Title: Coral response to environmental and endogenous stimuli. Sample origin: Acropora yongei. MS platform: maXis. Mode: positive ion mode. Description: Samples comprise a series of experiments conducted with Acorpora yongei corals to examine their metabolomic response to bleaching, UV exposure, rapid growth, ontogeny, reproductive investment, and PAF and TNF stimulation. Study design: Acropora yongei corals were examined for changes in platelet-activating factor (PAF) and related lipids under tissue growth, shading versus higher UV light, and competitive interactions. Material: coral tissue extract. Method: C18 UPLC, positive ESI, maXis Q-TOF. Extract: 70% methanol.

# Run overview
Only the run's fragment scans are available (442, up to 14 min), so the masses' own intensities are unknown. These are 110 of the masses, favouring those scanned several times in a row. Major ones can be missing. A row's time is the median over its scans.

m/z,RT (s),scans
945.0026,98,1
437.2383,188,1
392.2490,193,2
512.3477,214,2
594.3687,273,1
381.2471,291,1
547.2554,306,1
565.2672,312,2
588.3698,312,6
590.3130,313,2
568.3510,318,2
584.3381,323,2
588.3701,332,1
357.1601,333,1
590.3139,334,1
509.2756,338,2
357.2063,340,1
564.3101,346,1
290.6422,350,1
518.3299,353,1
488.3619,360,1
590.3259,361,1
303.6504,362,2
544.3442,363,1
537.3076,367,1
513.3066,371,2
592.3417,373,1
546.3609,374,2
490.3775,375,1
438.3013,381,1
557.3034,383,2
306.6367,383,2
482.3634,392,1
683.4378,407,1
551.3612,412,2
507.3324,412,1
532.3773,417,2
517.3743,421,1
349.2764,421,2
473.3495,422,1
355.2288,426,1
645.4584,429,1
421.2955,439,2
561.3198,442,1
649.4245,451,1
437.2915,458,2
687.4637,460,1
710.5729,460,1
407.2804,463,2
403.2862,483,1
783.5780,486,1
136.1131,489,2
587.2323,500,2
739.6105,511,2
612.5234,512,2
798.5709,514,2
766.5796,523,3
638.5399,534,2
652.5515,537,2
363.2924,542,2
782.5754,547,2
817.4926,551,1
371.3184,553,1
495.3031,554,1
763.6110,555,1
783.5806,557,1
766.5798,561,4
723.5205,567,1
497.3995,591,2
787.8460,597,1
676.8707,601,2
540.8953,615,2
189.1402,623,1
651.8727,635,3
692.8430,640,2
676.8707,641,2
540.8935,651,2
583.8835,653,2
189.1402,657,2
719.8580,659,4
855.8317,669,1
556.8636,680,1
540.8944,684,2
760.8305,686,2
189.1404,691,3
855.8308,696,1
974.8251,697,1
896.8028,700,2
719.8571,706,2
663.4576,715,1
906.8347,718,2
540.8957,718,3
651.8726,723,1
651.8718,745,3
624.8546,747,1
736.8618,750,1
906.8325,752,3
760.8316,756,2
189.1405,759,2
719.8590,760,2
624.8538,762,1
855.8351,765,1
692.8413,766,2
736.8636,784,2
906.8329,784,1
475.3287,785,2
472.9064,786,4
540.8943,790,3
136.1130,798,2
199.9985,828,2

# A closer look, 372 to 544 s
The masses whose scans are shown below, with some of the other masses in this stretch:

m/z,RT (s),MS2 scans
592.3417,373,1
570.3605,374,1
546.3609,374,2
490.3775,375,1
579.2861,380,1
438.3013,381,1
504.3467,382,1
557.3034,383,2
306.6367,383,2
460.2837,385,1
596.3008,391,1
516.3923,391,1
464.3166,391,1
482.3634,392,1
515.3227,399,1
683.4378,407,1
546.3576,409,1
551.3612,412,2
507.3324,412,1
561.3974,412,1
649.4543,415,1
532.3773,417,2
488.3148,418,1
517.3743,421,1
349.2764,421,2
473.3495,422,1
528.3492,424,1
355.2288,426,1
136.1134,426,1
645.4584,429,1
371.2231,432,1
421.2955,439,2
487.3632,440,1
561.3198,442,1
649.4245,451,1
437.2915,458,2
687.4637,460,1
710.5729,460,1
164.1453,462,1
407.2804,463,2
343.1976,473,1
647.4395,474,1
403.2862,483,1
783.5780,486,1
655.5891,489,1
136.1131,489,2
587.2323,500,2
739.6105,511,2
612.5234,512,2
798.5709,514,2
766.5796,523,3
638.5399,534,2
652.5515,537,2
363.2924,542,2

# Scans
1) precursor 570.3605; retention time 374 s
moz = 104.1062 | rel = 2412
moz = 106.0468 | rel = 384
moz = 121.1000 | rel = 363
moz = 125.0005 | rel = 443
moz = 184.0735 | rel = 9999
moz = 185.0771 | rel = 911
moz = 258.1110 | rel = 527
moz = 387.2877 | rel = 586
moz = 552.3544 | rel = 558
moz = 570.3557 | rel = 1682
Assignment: Likely the lipid LPC 22:5 (C30H52NO7P, [M+H]+).
Assigned peaks: 104.1062: C5H14NO+ | 125.0005: C2H6O4P+ | 387.2877: C25H39O3+ (loss of C5H14NO4P) | 570.3557: precursor

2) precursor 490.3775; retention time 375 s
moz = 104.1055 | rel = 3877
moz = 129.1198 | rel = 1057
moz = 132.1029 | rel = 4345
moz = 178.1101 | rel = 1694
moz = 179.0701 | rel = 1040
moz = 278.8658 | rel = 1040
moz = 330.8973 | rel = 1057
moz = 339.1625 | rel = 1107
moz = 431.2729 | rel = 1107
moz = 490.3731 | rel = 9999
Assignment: Best ion formula, uncertain: C26H52NO7+. This scan alone may not settle the call.

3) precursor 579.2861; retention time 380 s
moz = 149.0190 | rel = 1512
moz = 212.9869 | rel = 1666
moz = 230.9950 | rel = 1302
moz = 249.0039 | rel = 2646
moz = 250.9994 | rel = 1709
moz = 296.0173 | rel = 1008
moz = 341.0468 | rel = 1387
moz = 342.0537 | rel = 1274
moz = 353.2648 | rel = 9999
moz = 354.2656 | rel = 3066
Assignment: A weak lead: SQMG 16:0, C25H48O11S, [M+Na]+. This scan alone may not settle the call.

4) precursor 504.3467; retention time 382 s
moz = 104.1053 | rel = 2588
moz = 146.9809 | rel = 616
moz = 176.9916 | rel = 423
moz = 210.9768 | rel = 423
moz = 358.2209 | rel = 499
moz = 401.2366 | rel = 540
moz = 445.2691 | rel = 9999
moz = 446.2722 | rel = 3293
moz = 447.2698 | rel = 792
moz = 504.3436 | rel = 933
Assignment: A weak lead: LPC O-16:0, C24H52NO6P, [M+Na]+. This scan alone may not settle the call.
Assigned peaks: 104.1053: C5H14NO+ | 146.9809: C2H5NaO4P+ | 176.9916: C3H7NaO5P+ | 445.2691: C21H43NaO6P+ (loss of C3H9N) | 504.3436: precursor

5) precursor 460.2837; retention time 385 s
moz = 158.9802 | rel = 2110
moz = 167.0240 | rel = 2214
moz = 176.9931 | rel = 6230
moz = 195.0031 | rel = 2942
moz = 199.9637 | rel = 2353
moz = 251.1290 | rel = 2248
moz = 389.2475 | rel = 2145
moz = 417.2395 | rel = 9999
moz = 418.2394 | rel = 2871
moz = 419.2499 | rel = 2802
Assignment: A weak lead: LPE O-16:1, C21H44NO6P, [M+Na]+. This scan alone may not settle the call.
Assigned peaks: 389.2475: C20H38O5P+ | 417.2395: C19H39NaO6P+ (loss of C2H5N) | 419.2499: C19H41NaO6P+ (loss of C2H3N)

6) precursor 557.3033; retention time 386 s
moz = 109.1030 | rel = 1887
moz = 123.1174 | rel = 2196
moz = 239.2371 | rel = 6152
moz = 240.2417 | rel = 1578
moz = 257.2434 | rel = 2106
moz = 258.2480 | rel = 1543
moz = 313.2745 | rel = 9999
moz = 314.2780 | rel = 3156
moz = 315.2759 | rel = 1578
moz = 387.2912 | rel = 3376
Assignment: Appears at about the same time as scan 3, and the two masses fit one molecule, C25H48O11S, as [M+Na]+ there and [M+H]+ here. A weak lead: SQMG 16:0, C25H48O11S, [M+H]+. This scan alone may not settle the call.
Assigned peaks: 109.1030: C8H13+ | 123.1174: C9H15+ | 239.2371: C16H31O+ | 313.2745: C19H37O3+ | 387.2912: C22H43O3S+ (loss of C3H6O8)

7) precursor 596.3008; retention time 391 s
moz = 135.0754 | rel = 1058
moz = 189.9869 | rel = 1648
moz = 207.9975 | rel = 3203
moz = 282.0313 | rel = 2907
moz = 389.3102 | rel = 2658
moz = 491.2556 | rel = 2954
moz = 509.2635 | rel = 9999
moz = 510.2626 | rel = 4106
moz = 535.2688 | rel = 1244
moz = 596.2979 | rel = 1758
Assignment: A weak lead: LPS 22:4, C28H48NO9P, [M+Na]+.
Assigned peaks: 189.9869: C3H6NNaO5P+ | 207.9975: C3H8NNaO6P+ | 596.2979: precursor

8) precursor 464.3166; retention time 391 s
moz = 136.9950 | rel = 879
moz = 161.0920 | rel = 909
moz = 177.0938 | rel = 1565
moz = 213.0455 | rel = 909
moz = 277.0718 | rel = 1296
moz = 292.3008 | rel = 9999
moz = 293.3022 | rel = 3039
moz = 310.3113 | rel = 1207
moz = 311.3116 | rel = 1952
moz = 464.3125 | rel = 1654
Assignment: A weak lead: LPE O-18:2, C23H46NO6P, [M+H]+.
Assigned peaks: 292.3008: C20H38N+ (loss of C3H9O6P) | 310.3113: C20H40NO+ (loss of C3H7O5P) | 464.3125: precursor

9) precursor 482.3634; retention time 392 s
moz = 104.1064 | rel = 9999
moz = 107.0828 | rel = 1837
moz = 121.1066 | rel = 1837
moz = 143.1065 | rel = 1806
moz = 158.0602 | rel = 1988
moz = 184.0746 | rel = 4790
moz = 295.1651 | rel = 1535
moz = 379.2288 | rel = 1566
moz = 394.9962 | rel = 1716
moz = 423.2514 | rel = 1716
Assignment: Best ion formula, uncertain: C24H53NO6P+. This ion alone may not settle the call.

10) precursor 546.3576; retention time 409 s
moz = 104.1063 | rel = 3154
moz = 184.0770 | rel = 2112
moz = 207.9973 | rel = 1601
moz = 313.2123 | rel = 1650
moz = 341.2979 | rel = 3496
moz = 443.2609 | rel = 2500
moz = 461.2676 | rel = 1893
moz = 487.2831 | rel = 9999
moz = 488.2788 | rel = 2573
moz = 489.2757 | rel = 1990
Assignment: Likely the lipid LPC 18:0 (C26H54NO7P, [M+Na]+). This scan alone may not settle the call.
Assigned peaks: 104.1063: C5H14NO+ | 184.0770: C12H10NO+ | 207.9973: C3H8NNaO6P+ | 313.2123: C14H34O5P+ | 461.2676: C21H43NaO7P+ (loss of C5H11N) | 487.2831: C23H45NaO7P+ (loss of C3H9N) | 488.2788: C22H44NNaO7P+ (loss of C4H10)

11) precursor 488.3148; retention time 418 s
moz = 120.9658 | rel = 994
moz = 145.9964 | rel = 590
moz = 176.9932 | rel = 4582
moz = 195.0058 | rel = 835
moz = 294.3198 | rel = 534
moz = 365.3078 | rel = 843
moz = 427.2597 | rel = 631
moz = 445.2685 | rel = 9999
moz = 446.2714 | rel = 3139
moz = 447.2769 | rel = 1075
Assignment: Best ion formula, uncertain: C23H48NNaO6P+. This scan alone may not settle the call.
Assigned peaks: 145.9964: C2H6NNaO3P+ | 427.2597: C21H41NaO5P+ (loss of C2H7NO) | 445.2685: C21H43NaO6P+ (loss of C2H5N)

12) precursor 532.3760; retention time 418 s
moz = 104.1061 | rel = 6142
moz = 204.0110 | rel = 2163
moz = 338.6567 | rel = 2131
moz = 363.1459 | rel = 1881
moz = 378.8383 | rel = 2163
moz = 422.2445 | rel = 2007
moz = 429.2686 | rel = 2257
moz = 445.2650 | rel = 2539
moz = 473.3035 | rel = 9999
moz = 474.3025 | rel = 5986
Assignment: Ion formula C26H56NNaO6P+; adduct and structure open. This scan alone may not settle the call.

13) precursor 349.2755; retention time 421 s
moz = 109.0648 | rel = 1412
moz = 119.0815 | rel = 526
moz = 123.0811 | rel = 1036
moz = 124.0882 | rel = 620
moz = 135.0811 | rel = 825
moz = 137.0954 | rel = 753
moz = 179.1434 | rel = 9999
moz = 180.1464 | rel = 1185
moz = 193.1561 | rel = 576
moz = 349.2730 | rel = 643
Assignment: Likely formula C22H36O3 ([M+H]+, ion C22H37O3+).
Assigned peaks: 109.0648: C7H9O+ | 123.0811: C8H11O+ | 135.0811: C9H11O+ | 137.0954: C9H13O+ | 179.1434: C12H19O+ (loss of C10H18O2) | 349.2730: precursor
Possible structures for C22H36O3 [M+H]+ (probability): 12,15-Epoxy-13,14-dimethyleicosa-10,12,14-trienoic acid, CCCCCc1oc(C=CCCCCCCCCC(=O)O)c(C)c1C (0.50) | 10-(4-octylfuran-3-yl)dec-8-enoic acid, CCCCCCCCc1cocc1CC=CCCCCCCC(=O)O (0.04) | none of these (0.46)

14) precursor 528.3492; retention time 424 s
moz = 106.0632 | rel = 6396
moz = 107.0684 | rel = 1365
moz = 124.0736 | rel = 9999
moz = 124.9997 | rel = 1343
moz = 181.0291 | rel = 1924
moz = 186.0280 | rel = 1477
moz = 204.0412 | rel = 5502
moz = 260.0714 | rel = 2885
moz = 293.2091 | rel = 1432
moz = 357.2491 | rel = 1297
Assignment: Best ion formula, uncertain: C28H51NO6P+. This scan alone may not settle the call.

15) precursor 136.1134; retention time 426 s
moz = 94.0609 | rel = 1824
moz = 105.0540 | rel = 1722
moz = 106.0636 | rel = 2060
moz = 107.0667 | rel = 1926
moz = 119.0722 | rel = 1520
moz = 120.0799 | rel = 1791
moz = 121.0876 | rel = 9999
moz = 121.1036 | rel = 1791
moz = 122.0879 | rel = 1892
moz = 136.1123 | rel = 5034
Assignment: Ion formula C9H14N+; adduct and structure open. This scan alone may not settle the call.

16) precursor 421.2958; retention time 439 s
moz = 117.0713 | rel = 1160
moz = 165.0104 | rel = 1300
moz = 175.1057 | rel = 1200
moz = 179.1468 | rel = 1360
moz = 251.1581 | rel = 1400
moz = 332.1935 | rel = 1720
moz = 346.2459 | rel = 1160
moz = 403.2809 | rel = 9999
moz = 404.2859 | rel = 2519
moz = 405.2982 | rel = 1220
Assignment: Best ion formula, uncertain: C25H41O5+.

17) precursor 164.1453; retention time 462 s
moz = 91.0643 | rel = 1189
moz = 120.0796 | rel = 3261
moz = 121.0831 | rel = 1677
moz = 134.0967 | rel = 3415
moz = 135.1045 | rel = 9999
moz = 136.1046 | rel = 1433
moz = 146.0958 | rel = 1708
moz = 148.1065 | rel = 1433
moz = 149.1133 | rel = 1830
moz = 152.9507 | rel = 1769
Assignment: Likely formula C11H17N ([M+H]+, ion C11H18N+). This scan alone may not settle the call.
Assigned peaks: 120.0796: C8H10N+ (loss of C3H8) | 134.0967: C9H12N+ (loss of C2H6)

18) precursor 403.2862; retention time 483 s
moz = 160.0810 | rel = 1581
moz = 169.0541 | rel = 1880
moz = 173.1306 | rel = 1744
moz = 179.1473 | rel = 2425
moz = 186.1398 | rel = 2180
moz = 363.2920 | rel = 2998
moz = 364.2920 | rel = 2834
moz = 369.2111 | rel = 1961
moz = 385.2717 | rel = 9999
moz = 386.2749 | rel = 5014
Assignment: Best ion formula, uncertain: C23H40NaO4+. This scan alone may not settle the call.
Assigned peaks: 363.2920: C23H39O3+ (loss of HNaO) | 385.2717: C23H38NaO3+ (loss of H2O)

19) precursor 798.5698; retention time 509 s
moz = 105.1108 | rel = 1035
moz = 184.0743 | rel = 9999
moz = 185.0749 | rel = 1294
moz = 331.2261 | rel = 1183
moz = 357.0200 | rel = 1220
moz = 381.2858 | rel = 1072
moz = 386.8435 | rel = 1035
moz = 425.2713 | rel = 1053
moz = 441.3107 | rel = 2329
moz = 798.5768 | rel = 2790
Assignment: Best ion formula, uncertain: C44H81NO9P+.
Assigned peaks: 331.2261: C21H31O3+

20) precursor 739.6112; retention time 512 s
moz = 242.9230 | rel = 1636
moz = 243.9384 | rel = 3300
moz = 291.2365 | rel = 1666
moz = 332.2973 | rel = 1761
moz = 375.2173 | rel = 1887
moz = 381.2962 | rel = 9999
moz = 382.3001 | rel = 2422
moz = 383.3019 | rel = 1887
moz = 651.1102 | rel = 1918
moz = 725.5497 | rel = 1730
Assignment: Best ion formula, uncertain: C42H84NaO8+. This scan alone may not settle the call. Much of the strong signal is not assigned to this ion.

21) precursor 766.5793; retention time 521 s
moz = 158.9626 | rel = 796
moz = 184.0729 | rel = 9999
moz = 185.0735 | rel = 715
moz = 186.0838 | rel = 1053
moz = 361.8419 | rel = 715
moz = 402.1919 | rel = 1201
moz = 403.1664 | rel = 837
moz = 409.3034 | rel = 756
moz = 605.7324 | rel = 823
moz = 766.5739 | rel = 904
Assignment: Best ion formula, uncertain: C44H81NO7P+.
Assigned peaks: 184.0729: C5H15NO4P+ | 766.5739: precursor

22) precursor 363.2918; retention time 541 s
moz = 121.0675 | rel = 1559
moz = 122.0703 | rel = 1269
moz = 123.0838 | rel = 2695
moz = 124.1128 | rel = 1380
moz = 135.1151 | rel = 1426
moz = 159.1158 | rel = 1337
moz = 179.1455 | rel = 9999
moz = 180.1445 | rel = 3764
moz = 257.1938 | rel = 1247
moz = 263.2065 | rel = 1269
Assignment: Best ion formula, uncertain: C23H39O3+. This scan alone may not settle the call. Much of the strong signal is not assigned to this ion.

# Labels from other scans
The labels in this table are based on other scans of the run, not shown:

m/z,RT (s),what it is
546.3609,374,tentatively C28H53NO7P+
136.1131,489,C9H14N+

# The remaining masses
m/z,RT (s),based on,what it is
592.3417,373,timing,probably [M+Na]+ of the molecule that gives 570.3605 (likely LPC 22:5)
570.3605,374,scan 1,"likely LPC 22:5, C30H52NO7P [M+H]+"
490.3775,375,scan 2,tentatively C26H52NO7+
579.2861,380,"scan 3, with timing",probably [M+Na]+ of the molecule that gives 557.3034 (tentatively SQMG 16:0)
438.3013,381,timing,probably [M+H]+ of the molecule that gives 460.2837 (tentatively LPE O-16:1)
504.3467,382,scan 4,"tentatively LPC O-16:0, C24H52NO6P [M+Na]+"
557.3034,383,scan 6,"tentatively SQMG 16:0, C25H48O11S [M+H]+"
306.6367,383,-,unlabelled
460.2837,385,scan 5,"tentatively LPE O-16:1, C21H44NO6P [M+Na]+"
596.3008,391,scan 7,"tentatively LPS 22:4, C28H48NO9P [M+Na]+"
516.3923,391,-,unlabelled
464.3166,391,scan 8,"tentatively LPE O-18:2, C23H46NO6P [M+H]+"
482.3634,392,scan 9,tentatively C24H53NO6P+
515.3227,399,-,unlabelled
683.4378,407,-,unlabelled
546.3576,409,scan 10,"likely LPC 18:0, C26H54NO7P [M+Na]+"
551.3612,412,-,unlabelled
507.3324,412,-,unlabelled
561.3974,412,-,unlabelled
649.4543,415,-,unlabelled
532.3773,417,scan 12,probably C26H56NNaO6P+
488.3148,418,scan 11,tentatively C23H48NNaO6P+
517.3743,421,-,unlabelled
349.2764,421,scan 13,probably C22H36O3 [M+H]+
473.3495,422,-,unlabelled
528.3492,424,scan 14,tentatively C28H51NO6P+
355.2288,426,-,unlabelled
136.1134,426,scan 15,probably C9H14N+
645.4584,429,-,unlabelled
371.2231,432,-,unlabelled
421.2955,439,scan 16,tentatively C25H41O5+
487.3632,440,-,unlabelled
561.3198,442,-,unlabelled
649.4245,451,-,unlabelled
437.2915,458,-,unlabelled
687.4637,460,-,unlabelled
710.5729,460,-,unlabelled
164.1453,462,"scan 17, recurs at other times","probably C11H17N [M+H]+ (perhaps background, or a peak's tail)"
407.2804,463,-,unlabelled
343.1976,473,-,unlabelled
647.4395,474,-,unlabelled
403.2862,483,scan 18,tentatively C23H40NaO4+
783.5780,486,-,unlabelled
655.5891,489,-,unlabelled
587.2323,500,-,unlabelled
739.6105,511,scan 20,tentatively C42H84NaO8+ (the spectrum may be mixed)
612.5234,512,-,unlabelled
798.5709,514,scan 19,tentatively C44H81NO9P+
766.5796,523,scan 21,tentatively C44H81NO7P+
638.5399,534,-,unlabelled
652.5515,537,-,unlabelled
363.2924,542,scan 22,tentatively C23H39O3+ (the spectrum may be mixed)

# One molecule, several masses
- At 374 s, 2 masses probably come from one molecule, likely LPC 22:5 (C30H52NO7P): 570.3605 [M+H]+ and 592.3417 [M+Na]+.
- At 383 s, 2 masses probably come from one molecule, tentatively SQMG 16:0 (C25H48O11S): 557.3034 [M+H]+ and 579.2861 [M+Na]+.
- At 385 s, 2 masses probably come from one molecule, tentatively LPE O-16:1 (C21H44NO6P): 460.2837 [M+Na]+ and 438.3013 [M+H]+.